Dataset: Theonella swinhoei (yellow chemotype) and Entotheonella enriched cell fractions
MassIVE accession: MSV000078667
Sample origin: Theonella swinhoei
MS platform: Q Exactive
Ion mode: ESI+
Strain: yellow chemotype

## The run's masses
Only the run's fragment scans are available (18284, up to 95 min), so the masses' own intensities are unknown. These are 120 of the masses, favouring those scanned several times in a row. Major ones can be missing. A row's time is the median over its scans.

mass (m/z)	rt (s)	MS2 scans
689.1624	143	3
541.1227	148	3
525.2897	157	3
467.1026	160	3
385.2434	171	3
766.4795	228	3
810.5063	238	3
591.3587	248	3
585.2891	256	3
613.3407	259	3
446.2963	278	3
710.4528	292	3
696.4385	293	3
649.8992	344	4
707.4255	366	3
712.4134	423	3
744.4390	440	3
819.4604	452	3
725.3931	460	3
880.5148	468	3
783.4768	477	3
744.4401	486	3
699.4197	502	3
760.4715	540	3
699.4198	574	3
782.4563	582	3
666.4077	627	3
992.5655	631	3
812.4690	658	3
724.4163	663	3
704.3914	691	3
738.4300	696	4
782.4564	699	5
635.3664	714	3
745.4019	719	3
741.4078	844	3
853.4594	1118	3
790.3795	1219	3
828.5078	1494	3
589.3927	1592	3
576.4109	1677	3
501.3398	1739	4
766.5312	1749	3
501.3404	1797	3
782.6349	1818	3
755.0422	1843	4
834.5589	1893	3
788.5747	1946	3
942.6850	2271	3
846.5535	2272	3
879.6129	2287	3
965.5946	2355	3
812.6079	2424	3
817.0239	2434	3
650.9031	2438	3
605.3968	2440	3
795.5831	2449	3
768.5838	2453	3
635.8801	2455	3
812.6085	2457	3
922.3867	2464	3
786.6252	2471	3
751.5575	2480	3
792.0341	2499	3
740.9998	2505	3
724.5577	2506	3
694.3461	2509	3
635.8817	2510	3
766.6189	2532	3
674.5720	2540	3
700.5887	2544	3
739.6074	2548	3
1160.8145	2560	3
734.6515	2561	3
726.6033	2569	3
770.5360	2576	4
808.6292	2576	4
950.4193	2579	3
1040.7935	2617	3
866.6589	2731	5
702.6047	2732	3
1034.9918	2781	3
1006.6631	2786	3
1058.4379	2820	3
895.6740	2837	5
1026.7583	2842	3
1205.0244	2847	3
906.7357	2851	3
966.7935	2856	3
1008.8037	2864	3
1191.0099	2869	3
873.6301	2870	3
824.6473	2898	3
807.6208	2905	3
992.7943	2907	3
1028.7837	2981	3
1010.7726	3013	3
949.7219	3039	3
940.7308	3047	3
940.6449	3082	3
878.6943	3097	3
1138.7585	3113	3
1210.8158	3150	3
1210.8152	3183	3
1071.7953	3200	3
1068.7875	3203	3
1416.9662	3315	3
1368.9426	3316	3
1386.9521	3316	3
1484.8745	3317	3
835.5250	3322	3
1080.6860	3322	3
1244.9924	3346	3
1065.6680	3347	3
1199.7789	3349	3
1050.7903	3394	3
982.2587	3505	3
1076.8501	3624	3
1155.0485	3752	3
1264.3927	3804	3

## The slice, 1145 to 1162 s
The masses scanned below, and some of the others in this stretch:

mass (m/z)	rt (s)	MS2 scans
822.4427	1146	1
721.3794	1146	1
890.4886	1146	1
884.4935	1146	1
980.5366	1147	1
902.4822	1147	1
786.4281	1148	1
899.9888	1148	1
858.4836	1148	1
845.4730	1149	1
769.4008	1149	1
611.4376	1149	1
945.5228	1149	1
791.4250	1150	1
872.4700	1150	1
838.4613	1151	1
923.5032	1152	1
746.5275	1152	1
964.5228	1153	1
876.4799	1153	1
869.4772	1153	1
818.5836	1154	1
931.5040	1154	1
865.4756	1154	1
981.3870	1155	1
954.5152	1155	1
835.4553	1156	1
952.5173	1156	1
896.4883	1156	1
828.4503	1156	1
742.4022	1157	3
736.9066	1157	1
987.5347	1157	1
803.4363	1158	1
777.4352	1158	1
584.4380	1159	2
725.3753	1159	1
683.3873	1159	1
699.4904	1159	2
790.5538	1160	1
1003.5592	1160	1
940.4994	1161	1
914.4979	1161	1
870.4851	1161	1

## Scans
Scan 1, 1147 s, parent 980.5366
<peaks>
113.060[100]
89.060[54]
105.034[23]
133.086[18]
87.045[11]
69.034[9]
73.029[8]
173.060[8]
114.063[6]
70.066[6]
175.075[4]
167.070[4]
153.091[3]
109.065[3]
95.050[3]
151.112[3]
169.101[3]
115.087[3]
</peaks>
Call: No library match. No confident formula. Small ions: 89.060 C4H9O2+, 87.045 C4H7O2+, 73.029 C3H5O2+, 70.066 C4H8N+.

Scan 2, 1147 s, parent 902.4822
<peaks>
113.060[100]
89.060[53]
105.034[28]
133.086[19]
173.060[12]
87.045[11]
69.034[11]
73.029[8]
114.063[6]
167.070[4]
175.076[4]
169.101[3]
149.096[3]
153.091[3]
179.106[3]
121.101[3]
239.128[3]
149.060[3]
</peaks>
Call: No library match. No confident formula. Small ions: 89.060 C4H9O2+, 87.045 C4H7O2+, 73.029 C3H5O2+.

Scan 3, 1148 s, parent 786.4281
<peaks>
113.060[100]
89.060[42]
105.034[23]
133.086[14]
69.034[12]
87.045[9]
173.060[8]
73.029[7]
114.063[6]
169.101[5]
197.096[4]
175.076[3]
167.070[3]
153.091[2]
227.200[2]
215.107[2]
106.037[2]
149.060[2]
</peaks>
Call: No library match. No confident formula. Small ions: 89.060 C4H9O2+, 87.045 C4H7O2+, 73.029 C3H5O2+.

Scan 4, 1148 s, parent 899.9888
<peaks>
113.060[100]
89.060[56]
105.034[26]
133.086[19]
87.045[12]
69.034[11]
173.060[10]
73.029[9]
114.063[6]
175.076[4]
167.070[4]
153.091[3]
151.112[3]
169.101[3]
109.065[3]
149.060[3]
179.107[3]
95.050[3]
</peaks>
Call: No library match. No confident formula. Small ions: 89.060 C4H9O2+, 87.045 C4H7O2+, 73.029 C3H5O2+.

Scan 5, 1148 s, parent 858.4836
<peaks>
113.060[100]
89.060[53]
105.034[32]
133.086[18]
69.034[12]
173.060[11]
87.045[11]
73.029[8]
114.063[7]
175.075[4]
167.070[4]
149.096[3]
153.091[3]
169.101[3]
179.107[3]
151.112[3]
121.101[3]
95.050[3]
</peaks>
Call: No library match. No confident formula. Small ions: 89.060 C4H9O2+, 87.045 C4H7O2+, 73.029 C3H5O2+.

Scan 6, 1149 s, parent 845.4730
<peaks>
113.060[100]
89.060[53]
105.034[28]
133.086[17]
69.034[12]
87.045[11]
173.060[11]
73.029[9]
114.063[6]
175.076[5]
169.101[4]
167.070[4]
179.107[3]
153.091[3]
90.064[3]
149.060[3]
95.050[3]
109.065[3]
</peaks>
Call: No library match. No confident formula. Small ions: 89.060 C4H9O2+, 87.045 C4H7O2+, 73.029 C3H5O2+.

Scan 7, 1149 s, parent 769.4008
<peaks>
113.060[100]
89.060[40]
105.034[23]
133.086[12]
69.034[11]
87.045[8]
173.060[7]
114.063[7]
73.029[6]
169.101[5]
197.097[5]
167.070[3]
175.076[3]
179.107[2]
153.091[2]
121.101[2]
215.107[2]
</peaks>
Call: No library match. No confident formula. Small ions: 89.060 C4H9O2+, 87.045 C4H7O2+, 73.029 C3H5O2+.

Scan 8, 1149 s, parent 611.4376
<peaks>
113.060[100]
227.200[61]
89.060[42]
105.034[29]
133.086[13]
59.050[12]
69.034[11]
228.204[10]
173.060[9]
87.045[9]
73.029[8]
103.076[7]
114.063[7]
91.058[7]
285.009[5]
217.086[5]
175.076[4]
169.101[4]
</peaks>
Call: Tentative composition C31H63O11+.
Peaks: m/z 59.050 C3H7O+ | m/z 69.034 C4H5O+ | m/z 73.029 C3H5O2+ | m/z 87.045 C4H7O2+ | m/z 89.060 C4H9O2+ | m/z 103.076 C5H11O2+ | m/z 105.034 C7H5O+ | m/z 113.060 C6H9O2+ | m/z 175.076 C11H11O2+ | m/z 217.086 C13H13O3+ | m/z 227.200 C14H27O2+

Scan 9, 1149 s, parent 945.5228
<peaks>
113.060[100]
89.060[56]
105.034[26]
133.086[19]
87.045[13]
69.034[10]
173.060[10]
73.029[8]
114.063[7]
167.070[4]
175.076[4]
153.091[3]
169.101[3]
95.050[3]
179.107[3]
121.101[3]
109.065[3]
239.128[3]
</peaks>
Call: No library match. No confident formula. Small ions: 89.060 C4H9O2+, 87.045 C4H7O2+, 73.029 C3H5O2+.

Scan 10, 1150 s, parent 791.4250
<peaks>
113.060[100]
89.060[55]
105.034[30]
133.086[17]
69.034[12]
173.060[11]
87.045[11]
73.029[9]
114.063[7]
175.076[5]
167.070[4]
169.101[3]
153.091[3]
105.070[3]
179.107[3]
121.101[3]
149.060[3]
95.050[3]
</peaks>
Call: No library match. No confident formula. Small ions: 89.060 C4H9O2+, 87.045 C4H7O2+, 73.029 C3H5O2+.

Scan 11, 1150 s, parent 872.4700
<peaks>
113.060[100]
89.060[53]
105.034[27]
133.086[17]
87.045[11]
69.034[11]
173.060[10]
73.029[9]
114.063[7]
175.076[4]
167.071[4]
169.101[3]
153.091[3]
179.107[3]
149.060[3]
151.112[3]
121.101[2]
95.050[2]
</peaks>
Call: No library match. No confident formula. Small ions: 89.060 C4H9O2+, 87.045 C4H7O2+, 73.029 C3H5O2+.

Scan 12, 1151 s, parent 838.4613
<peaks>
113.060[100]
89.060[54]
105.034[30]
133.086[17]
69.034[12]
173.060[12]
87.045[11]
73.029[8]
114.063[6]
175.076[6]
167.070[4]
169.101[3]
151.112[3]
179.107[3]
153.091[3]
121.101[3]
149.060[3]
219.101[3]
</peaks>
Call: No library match. No confident formula. Small ions: 89.060 C4H9O2+, 87.045 C4H7O2+, 73.029 C3H5O2+.

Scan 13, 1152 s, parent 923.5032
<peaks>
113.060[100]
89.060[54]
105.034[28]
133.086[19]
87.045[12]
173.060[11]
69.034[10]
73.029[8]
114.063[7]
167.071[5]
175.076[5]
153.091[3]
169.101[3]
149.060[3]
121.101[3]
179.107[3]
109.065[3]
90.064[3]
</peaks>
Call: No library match. No confident formula. Small ions: 89.060 C4H9O2+, 87.045 C4H7O2+, 73.029 C3H5O2+.

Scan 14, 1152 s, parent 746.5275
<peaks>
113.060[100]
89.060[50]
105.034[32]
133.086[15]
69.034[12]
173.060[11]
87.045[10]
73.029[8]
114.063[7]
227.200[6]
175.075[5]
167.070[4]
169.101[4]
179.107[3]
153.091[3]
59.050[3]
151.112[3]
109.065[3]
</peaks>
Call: Tentative composition C36H76NO14+.
Peaks: m/z 69.034 C4H5O+ | m/z 73.029 C3H5O2+ | m/z 87.045 C4H7O2+ | m/z 89.060 C4H9O2+ | m/z 105.034 C7H5O+ | m/z 113.060 C6H9O2+ | m/z 167.070 C9H11O3+ | m/z 175.075 C11H11O2+ | m/z 227.200 C14H27O2+
Possible structures for C36H72O14 [M+NH4]+ (probability): CCCCCCCCCCCC(=O)OCCOCCOCCOCCOCCOCCOCCOCCOCCOCCOCCOCCO, p=0.34 | none of these, p=0.66

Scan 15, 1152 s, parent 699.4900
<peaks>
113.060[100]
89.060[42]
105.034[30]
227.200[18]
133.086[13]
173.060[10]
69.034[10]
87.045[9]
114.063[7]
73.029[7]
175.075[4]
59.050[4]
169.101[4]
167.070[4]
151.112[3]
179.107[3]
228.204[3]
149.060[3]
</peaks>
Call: Likely CCCCCCCCCCCC(=O)OCCOCCOCCOCCOCCOCCOCCOCCOCCOCCOCCOC or a close isomer (C35H70O13, [M+H]+).
Peaks: m/z 59.050 C3H7O+ | m/z 69.034 C4H5O+ | m/z 73.029 C3H5O2+ | m/z 87.045 C4H7O2+ | m/z 89.060 C4H9O2+ | m/z 105.034 C7H5O+ | m/z 113.060 C6H9O2+ | m/z 169.101 C13H13+ | m/z 175.075 C11H11O2+ | m/z 227.200 C14H27O2+

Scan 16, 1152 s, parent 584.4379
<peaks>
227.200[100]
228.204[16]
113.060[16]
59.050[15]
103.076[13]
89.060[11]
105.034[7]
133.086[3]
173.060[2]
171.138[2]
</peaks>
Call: [M+NH4]+ of C29H58O10; a weak lead is CCCCCCCCCCCC(=O)OCCOCCOCCOCCOCCOCCOCCOCCOC or something close to it.
Peaks: m/z 59.050 C3H7O+ | m/z 89.060 C4H9O2+ | m/z 103.076 C5H11O2+ | m/z 105.034 C7H5O+ | m/z 113.060 C6H9O2+ | m/z 227.200 C14H27O2+
Possible structures for C29H58O10 [M+NH4]+ (probability): CCCCCCCCCCCC(=O)OCCOCCOCCOCCOCCOCCOCCOCCOC, p=0.41 | none of these, p=0.59

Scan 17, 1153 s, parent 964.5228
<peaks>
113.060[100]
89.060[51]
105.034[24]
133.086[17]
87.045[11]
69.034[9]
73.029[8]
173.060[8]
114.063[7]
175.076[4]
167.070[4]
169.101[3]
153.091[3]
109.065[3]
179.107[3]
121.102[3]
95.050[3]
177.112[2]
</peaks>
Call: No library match. No confident formula. Small ions: 89.060 C4H9O2+, 87.045 C4H7O2+, 73.029 C3H5O2+.

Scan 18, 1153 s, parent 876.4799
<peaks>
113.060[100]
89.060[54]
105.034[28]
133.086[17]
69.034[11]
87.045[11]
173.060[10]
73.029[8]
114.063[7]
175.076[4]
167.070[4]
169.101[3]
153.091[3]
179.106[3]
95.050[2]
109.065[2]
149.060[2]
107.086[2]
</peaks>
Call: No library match. No confident formula. Small ions: 89.060 C4H9O2+, 87.045 C4H7O2+, 73.029 C3H5O2+.

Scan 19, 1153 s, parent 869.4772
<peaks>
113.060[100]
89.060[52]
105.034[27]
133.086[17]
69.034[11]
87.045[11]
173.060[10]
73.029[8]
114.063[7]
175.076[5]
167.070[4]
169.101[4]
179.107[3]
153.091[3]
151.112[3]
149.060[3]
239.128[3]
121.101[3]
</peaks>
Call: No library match. No confident formula. Small ions: 89.060 C4H9O2+, 87.045 C4H7O2+, 73.029 C3H5O2+.

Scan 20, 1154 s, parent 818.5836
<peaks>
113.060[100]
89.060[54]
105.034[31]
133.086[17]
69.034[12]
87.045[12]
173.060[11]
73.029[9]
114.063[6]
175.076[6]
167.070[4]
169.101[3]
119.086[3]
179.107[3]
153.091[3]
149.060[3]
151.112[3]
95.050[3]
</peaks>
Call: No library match. No confident formula. Small ions: 89.060 C4H9O2+, 87.045 C4H7O2+, 73.029 C3H5O2+.

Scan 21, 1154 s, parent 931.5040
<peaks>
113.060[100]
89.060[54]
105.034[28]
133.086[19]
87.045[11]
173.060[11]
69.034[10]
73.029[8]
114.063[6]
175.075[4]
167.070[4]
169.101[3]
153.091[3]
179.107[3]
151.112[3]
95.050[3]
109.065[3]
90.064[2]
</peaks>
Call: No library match. No confident formula. Small ions: 89.060 C4H9O2+, 87.045 C4H7O2+, 73.029 C3H5O2+.

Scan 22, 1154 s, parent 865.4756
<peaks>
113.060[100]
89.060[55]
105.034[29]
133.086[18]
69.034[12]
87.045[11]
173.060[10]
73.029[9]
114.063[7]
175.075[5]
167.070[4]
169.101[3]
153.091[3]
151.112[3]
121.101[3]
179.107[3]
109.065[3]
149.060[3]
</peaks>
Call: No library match. No confident formula. Small ions: 89.060 C4H9O2+, 87.045 C4H7O2+, 73.029 C3H5O2+.

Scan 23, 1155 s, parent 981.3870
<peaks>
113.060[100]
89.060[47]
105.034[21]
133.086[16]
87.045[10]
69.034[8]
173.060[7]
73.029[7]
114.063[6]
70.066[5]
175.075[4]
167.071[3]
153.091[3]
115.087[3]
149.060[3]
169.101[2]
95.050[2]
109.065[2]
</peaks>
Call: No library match. No confident formula. Small ions: 89.060 C4H9O2+, 87.045 C4H7O2+, 73.029 C3H5O2+, 70.066 C4H8N+.

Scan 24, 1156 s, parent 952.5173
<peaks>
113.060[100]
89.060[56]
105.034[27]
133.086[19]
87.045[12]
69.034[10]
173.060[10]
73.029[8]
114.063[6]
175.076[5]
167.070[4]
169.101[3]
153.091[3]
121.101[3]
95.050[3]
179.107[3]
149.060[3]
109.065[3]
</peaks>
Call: Tentative composition C49H78NO17+.
Peaks: m/z 69.034 C4H5O+ | m/z 73.029 C3H5O2+ | m/z 87.045 C4H7O2+ | m/z 89.060 C4H9O2+ | m/z 105.034 C7H5O+ | m/z 113.060 C6H9O2+ | m/z 167.070 C9H11O3+ | m/z 175.076 C11H11O2+

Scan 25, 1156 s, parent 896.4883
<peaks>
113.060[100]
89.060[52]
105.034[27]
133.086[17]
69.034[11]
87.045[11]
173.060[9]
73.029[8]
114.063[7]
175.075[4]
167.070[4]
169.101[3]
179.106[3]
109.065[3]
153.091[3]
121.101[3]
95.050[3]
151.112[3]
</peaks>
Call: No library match. No confident formula. Small ions: 89.060 C4H9O2+, 87.045 C4H7O2+, 73.029 C3H5O2+.

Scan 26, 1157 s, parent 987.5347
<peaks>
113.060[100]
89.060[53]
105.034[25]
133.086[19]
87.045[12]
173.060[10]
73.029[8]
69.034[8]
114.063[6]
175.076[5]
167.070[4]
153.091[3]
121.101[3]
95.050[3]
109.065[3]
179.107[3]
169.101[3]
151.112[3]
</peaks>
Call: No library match. No confident formula. Small ions: 89.060 C4H9O2+, 87.045 C4H7O2+, 73.029 C3H5O2+.

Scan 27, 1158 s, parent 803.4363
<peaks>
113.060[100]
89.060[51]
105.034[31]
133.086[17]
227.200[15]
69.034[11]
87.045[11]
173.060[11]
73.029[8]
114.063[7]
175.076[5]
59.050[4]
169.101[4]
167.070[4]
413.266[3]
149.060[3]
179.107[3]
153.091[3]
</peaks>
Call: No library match. No confident formula. Small ions: 89.060 C4H9O2+, 87.045 C4H7O2+, 73.029 C3H5O2+.

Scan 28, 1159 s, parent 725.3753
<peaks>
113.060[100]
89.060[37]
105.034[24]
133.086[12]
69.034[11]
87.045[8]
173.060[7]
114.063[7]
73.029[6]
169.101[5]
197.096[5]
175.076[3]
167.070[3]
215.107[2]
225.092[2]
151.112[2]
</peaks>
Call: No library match. Candidate ion formulas, none certain: C37H57O14+ 0.17. Small ions: 89.060 C4H9O2+, 87.045 C4H7O2+, 73.029 C3H5O2+.

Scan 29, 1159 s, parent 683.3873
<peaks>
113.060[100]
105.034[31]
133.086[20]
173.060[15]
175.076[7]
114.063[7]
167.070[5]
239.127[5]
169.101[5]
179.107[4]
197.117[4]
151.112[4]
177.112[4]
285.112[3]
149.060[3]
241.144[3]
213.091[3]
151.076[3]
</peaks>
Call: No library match. Candidate ion formulas, none certain: C32H59O15+ 0.21.

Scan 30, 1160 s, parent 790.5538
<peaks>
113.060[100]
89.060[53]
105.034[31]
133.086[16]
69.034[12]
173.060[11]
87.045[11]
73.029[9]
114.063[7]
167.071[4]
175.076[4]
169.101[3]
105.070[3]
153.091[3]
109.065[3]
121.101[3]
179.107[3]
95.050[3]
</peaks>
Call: Tentative composition C38H80NO15+.
Peaks: m/z 69.034 C4H5O+ | m/z 73.029 C3H5O2+ | m/z 87.045 C4H7O2+ | m/z 89.060 C4H9O2+ | m/z 105.034 C7H5O+ | m/z 113.060 C6H9O2+ | m/z 167.071 C9H11O3+ | m/z 175.076 C11H11O2+
Possible structures for C38H76O15 [M+NH4]+ (probability): CCCCCCCCCCCC(=O)OCCOCCOCCOCCOCCOCCOCCOCCOCCOCCOCCOCCOCCO, p=0.41 | none of these, p=0.59

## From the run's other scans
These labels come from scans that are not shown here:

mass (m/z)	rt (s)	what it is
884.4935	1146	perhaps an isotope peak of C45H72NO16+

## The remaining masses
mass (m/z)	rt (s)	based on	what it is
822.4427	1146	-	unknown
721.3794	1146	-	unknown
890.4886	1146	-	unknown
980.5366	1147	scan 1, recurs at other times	unknown (perhaps background, or a peak's tail)
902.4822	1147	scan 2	unknown
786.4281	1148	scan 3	unknown
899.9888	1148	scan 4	unknown
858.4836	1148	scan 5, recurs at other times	unknown (perhaps background, or a peak's tail)
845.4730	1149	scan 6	unknown
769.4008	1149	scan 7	unknown
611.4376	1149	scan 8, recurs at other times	tentatively C31H63O11+ (perhaps background, or a peak's tail)
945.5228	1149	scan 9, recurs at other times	unknown (perhaps background, or a peak's tail)
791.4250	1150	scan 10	unknown
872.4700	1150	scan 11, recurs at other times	unknown (perhaps background, or a peak's tail)
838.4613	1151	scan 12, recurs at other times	unknown (perhaps background, or a peak's tail)
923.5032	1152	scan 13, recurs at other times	unknown (perhaps background, or a peak's tail)
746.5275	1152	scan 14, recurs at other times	tentatively C36H76NO14+ (perhaps background, or a peak's tail)
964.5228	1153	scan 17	unknown
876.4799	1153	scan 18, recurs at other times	unknown (perhaps background, or a peak's tail)
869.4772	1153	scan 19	unknown
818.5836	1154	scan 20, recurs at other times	unknown (perhaps background, or a peak's tail)
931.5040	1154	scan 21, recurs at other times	unknown (perhaps background, or a peak's tail)
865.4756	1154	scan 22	unknown
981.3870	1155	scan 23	unknown
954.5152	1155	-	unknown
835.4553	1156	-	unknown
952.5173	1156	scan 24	tentatively C49H78NO17+
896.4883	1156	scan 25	unknown
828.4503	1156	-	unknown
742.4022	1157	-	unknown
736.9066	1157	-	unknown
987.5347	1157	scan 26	unknown
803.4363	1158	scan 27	unknown
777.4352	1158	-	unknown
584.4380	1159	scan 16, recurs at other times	tentatively CCCCCCCCCCCC(=O)OCCOCCOCCOCCOCCOCCOCCOCCOC or an isomer, C29H58O10 [M+NH4]+, usually a lab contaminant (perhaps background, or a peak's tail)
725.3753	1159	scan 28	unknown
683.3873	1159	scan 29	unknown
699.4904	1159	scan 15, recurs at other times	likely CCCCCCCCCCCC(=O)OCCOCCOCCOCCOCCOCCOCCOCCOCCOCCOCCOC or an isomer, C35H70O13 [M+H]+, usually a lab contaminant (perhaps background, or a peak's tail)
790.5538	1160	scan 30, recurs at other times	tentatively C38H80NO15+ (perhaps background, or a peak's tail)
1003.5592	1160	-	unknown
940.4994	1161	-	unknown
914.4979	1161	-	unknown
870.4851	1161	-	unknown